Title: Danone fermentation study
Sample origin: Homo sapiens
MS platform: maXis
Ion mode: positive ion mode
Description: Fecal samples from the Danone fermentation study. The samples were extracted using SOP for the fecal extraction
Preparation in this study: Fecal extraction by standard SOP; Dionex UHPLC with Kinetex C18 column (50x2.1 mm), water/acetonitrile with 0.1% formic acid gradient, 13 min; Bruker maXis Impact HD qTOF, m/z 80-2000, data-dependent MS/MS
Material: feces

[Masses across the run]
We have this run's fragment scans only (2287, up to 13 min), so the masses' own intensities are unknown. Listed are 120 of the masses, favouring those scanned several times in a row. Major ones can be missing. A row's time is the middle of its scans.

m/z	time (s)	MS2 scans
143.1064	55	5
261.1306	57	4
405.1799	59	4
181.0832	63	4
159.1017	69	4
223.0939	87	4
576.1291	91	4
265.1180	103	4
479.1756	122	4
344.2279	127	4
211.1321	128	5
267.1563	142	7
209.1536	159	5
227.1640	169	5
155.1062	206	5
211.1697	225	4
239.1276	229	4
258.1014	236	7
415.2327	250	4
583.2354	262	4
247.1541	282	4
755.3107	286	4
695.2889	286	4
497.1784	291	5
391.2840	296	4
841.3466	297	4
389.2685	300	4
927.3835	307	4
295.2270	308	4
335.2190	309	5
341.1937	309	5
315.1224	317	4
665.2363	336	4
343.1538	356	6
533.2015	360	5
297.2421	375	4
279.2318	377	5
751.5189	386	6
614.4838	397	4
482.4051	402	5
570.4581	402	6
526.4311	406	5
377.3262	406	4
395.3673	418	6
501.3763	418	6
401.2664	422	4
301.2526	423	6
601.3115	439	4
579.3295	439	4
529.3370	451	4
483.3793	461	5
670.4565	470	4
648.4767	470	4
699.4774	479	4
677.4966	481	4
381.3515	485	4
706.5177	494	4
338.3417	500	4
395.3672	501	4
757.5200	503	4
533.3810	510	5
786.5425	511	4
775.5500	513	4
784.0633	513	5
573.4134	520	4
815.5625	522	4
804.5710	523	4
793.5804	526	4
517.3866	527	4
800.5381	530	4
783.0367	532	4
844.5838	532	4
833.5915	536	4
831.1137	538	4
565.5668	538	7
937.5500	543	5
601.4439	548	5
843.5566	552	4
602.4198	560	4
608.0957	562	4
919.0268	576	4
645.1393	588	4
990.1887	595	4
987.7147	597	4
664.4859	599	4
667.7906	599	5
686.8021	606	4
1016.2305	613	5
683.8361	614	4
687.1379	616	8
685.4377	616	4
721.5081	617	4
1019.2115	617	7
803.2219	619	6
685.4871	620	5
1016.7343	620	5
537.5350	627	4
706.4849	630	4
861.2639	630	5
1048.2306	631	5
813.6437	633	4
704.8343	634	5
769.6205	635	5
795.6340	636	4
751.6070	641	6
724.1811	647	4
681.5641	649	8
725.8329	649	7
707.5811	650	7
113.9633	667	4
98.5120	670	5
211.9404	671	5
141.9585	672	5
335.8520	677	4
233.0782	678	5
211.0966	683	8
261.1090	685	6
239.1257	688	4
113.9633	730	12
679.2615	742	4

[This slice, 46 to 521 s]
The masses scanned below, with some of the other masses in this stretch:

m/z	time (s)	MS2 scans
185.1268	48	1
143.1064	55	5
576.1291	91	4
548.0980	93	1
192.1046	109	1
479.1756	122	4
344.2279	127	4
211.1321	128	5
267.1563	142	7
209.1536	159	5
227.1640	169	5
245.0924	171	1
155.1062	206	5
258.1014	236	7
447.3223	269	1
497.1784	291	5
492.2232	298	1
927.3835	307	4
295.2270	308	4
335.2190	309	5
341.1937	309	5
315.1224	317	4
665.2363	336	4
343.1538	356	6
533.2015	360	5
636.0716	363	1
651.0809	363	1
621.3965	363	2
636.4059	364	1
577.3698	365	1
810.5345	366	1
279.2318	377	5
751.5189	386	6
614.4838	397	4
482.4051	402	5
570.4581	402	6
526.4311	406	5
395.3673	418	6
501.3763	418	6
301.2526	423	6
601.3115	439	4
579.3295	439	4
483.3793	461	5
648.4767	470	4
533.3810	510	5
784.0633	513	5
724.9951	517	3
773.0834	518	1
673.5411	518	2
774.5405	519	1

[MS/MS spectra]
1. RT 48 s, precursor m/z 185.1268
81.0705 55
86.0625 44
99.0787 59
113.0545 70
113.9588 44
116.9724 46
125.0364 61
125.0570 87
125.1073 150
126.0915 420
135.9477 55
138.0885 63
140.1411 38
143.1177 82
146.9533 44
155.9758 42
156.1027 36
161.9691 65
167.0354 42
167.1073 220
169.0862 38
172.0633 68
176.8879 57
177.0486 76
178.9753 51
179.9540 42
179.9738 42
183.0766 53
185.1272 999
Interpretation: Small ions: 126.0915 C7H12NO+, 125.1073 C7H13N2+. No confident formula. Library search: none.

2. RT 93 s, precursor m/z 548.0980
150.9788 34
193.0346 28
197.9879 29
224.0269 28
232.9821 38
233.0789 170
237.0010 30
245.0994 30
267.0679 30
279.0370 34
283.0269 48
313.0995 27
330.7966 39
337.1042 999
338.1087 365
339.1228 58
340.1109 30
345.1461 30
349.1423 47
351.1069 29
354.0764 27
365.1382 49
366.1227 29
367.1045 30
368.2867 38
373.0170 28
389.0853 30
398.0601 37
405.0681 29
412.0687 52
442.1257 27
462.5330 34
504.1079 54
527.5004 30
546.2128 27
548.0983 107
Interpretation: Candidate ion formulas, none certain: C23H27KNO10S+ 0.10. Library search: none.

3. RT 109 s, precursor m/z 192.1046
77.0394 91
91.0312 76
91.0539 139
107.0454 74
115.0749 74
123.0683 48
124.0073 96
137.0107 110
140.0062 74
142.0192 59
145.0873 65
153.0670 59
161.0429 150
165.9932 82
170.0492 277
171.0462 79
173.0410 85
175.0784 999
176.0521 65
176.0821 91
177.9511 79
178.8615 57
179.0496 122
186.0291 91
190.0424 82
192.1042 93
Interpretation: Neutral losses: NH3 to 175.0784. Small ions: 77.0394 C6H5+. Candidate ion formulas, none certain: C8H18NO2S+ 0.44. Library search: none.

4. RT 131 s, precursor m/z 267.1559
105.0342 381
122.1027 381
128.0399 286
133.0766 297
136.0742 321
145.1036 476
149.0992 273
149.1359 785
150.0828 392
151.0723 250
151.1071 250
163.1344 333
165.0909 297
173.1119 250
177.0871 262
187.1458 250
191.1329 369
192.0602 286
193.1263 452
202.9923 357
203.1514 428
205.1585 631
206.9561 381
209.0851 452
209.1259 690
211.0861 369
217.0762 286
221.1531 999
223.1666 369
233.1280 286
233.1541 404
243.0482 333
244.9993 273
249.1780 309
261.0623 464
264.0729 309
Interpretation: Neutral losses: CO2 to 223.1666. Small ions: 151.1071 C5H15N2O3+. No confident formula. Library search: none.

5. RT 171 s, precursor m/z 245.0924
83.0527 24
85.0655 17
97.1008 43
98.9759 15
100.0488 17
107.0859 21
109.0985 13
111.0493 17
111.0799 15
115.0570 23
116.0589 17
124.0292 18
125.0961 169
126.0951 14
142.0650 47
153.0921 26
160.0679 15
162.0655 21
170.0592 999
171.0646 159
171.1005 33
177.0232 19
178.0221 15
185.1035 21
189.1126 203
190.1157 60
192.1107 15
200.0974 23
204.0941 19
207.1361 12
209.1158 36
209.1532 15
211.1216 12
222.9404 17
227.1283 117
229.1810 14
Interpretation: C13H13N2O3+; most likely C13H12N2O3 as [M+H]+. No structure assigned. Estimated probability 0.81.
Annotated peaks: 142.0650: C10H8N+; 170.0592: C11H8NO+
Structure candidates for C13H12N2O3 [M+H]+, most likely first: Indolyl-3-acryloylglycine, O=C(O)CNC(=O)C=Cc1c[nH]c2ccccc12 0.20; not listed 0.80

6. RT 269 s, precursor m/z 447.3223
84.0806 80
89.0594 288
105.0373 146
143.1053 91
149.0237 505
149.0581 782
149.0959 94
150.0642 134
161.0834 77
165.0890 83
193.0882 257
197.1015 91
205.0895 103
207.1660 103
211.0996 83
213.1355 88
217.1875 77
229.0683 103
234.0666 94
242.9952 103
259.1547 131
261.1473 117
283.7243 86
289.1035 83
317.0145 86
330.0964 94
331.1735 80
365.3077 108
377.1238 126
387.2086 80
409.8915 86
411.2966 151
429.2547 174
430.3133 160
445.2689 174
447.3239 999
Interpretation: Small ions: 89.0594 C4H9O2+, 84.0806 C5H10N+. Often a marker: 89.0594 (polyethylene glycol unit); isomers are possible. No confident formula. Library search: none.

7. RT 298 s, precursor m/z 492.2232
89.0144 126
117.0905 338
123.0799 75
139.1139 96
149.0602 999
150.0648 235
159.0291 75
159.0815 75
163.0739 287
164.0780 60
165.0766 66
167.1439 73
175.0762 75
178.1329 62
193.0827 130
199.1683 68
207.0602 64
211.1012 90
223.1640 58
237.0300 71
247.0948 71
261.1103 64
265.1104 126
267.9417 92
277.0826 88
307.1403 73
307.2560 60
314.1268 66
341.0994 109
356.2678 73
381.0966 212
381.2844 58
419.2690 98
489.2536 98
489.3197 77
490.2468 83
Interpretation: Best ion formula, uncertain: C25H34NO9+. This ion alone may not settle the call. Estimated probability 0.75.
Annotated peaks: 117.0905: C6H13O2+; 123.0799: C8H11O+; 149.0602: C9H9O2+; 159.0291: C6H7O5+; 199.1683: C12H23O2+; 247.0948: C14H15O4+; 261.1103: C15H17O4+; 265.1104: C17H15NO2+•

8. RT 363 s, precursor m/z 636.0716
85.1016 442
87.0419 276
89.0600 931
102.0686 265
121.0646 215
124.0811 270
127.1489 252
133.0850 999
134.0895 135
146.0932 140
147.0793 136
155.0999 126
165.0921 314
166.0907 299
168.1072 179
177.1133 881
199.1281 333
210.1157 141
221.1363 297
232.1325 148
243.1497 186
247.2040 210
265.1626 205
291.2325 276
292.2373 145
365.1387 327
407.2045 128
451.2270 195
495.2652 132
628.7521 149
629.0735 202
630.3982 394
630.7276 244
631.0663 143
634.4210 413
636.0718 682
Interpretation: Small ions: 89.0600 C4H9O2+, 85.1016 C6H13+. Often a marker: 89.0600 (polyethylene glycol unit); isomers are possible. No confident formula. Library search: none.

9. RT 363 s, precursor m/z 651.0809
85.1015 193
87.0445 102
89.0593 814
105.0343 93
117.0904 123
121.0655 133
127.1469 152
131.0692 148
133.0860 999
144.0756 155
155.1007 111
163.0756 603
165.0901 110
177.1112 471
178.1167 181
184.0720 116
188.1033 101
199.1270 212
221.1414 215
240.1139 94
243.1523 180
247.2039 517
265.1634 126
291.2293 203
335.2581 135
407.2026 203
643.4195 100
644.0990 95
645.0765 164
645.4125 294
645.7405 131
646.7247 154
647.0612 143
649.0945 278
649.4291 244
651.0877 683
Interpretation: Small ions: 144.0756 C5H10N3O2+, 133.0860 C6H13O3+, 121.0655 C8H9O+, 89.0593 C4H9O2+, 87.0445 C4H7O2+, 85.1015 C6H13+. Often a marker: 133.0860 (polyethylene glycol unit), 89.0593 (polyethylene glycol unit); isomers are possible. No confident formula. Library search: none.

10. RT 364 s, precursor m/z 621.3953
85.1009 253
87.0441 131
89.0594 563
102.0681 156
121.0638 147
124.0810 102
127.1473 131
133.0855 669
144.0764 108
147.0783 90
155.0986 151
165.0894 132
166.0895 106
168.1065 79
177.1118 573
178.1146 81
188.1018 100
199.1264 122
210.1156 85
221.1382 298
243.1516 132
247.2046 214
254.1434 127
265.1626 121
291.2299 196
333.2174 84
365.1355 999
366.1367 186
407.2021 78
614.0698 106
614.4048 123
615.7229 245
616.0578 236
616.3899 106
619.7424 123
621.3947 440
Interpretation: Small ions: 144.0764 C5H10N3O2+, 127.1473 C9H19+, 89.0594 C4H9O2+, 87.0441 C4H7O2+, 85.1009 C6H13+. Often a marker: 89.0594 (polyethylene glycol unit); isomers are possible. No confident formula. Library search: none.

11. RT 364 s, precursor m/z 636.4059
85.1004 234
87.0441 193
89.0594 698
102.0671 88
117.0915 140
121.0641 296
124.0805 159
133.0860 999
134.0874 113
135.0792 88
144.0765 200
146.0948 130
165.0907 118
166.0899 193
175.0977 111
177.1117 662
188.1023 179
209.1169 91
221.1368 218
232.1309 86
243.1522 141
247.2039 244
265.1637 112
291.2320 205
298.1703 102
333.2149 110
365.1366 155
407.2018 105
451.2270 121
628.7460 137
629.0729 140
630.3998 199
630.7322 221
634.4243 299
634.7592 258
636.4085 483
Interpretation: Small ions: 133.0860 C6H13O3+, 117.0915 C6H13O2+, 89.0594 C4H9O2+, 87.0441 C4H7O2+, 85.1004 C6H13+. Often a marker: 133.0860 (polyethylene glycol unit), 89.0594 (polyethylene glycol unit); isomers are possible. No confident formula. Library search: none.

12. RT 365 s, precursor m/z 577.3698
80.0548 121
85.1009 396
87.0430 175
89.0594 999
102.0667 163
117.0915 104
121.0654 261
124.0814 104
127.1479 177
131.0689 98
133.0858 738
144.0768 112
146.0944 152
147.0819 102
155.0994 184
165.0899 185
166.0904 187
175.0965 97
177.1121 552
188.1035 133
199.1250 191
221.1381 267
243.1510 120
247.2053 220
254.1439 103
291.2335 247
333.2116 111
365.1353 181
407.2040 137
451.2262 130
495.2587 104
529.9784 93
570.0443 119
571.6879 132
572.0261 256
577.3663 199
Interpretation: Small ions: 133.0858 C6H13O3+, 127.1479 C9H19+, 121.0654 C8H9O+, 117.0915 C6H13O2+, 89.0594 C4H9O2+, 85.1009 C6H13+. Often a marker: 133.0858 (polyethylene glycol unit), 89.0594 (polyethylene glycol unit); isomers are possible. No confident formula. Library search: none.

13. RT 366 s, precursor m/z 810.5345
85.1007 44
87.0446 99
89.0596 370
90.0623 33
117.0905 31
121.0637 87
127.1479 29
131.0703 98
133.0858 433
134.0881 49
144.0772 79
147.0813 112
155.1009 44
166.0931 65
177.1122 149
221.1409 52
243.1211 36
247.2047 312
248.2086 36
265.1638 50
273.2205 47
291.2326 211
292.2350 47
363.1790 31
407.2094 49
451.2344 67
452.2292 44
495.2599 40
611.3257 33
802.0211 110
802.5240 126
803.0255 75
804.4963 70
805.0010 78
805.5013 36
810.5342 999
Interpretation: Small ions: 131.0703 C6H11O3+, 127.1479 C9H19+, 89.0596 C4H9O2+, 87.0446 C4H7O2+, 85.1007 C6H13+. Often a marker: 89.0596 (polyethylene glycol unit); isomers are possible. No confident formula. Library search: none.

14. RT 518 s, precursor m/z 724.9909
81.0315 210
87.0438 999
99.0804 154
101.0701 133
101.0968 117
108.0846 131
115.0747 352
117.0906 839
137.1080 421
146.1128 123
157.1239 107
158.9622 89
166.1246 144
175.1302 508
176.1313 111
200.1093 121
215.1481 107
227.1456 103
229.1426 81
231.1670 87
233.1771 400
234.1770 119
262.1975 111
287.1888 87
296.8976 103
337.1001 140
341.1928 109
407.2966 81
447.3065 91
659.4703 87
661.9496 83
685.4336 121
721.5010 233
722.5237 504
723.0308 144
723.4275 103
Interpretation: Small ions: 137.1080 C8H13N2+, 101.0968 C6H13O+, 101.0701 C4H9N2O+, 99.0804 C6H11O+, 87.0438 C4H7O2+. No confident formula. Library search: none.

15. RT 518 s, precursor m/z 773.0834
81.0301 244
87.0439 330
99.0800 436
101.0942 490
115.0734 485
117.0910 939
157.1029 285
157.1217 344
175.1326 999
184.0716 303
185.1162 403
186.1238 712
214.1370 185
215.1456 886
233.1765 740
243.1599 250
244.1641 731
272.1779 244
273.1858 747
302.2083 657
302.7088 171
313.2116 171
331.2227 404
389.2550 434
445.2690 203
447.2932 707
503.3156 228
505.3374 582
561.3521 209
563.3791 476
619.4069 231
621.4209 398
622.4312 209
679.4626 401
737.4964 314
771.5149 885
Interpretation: Small ions: 117.0910 C6H13O2+, 87.0439 C4H7O2+. No confident formula. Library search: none.

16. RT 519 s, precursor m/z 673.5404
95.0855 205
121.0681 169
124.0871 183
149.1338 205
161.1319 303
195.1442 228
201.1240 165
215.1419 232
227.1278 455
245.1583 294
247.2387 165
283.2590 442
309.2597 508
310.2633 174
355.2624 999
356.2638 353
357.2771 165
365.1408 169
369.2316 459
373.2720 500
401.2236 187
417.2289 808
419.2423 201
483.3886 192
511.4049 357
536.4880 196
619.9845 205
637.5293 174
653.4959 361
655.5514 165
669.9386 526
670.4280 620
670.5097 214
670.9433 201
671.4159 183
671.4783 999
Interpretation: Best ion formula, uncertain: C42H73O6+. Much of the strong signal is not assigned to this ion.

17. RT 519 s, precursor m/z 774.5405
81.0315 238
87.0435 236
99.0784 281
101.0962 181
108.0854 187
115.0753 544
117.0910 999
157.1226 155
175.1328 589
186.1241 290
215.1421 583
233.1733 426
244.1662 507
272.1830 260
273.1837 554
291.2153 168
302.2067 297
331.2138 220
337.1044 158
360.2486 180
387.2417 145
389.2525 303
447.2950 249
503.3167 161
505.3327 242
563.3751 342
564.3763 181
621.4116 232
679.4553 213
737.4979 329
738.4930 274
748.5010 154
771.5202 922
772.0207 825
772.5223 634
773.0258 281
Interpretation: Small ions: 157.1226 C9H17O2+, 117.0910 C6H13O2+, 115.0753 C6H11O2+, 101.0962 C6H13O+, 87.0435 C4H7O2+. No confident formula. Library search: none.

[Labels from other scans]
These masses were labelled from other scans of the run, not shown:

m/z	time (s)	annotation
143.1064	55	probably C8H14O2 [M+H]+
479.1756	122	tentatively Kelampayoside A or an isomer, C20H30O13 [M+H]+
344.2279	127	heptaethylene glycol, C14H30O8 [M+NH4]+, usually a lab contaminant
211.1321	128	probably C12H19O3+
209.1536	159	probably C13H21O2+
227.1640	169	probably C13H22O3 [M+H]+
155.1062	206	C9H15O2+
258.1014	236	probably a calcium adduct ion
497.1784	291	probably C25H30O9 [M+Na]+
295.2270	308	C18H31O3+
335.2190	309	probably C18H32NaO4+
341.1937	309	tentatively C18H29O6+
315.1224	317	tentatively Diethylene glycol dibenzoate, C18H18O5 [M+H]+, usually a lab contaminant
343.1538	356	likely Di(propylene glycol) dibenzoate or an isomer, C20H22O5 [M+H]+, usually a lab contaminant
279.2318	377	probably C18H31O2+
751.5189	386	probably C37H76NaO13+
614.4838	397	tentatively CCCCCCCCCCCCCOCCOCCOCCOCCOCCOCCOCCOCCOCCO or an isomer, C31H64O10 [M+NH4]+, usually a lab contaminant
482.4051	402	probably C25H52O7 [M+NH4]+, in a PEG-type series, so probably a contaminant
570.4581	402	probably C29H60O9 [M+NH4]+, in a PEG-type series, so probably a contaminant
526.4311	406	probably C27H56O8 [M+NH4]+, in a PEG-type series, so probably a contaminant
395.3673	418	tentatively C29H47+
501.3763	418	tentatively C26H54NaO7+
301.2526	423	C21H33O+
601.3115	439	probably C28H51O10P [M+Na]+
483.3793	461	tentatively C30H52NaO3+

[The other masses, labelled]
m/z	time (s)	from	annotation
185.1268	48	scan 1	no label
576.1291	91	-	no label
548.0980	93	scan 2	no label
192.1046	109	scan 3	no label
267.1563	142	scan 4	no label
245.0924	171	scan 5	probably C13H12N2O3 [M+H]+
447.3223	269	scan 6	no label
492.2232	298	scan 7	tentatively C25H34NO9+
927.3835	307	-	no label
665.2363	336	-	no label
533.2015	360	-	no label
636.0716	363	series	likely a PEG-type polymer or detergent, in a series 44.026 Da apart in neutral mass
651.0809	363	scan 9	no label
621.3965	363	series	likely a PEG-type polymer or detergent, in a series 44.026 Da apart in neutral mass
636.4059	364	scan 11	no label
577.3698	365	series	likely a PEG-type polymer or detergent, in a series 44.026 Da apart in neutral mass
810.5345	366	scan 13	no label
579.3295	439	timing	probably [M+H]+ of the molecule that gives 601.3115 (C28H51O10P)
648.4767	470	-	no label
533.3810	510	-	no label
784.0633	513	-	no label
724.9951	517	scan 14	no label
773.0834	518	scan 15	no label
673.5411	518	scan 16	tentatively C42H73O6+ (the spectrum may be mixed)
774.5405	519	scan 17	no label

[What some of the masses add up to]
- At 439 s, 2 masses probably come from one molecule, C28H51O10P: 601.3115 [M+Na]+ and 579.3295 [M+H]+.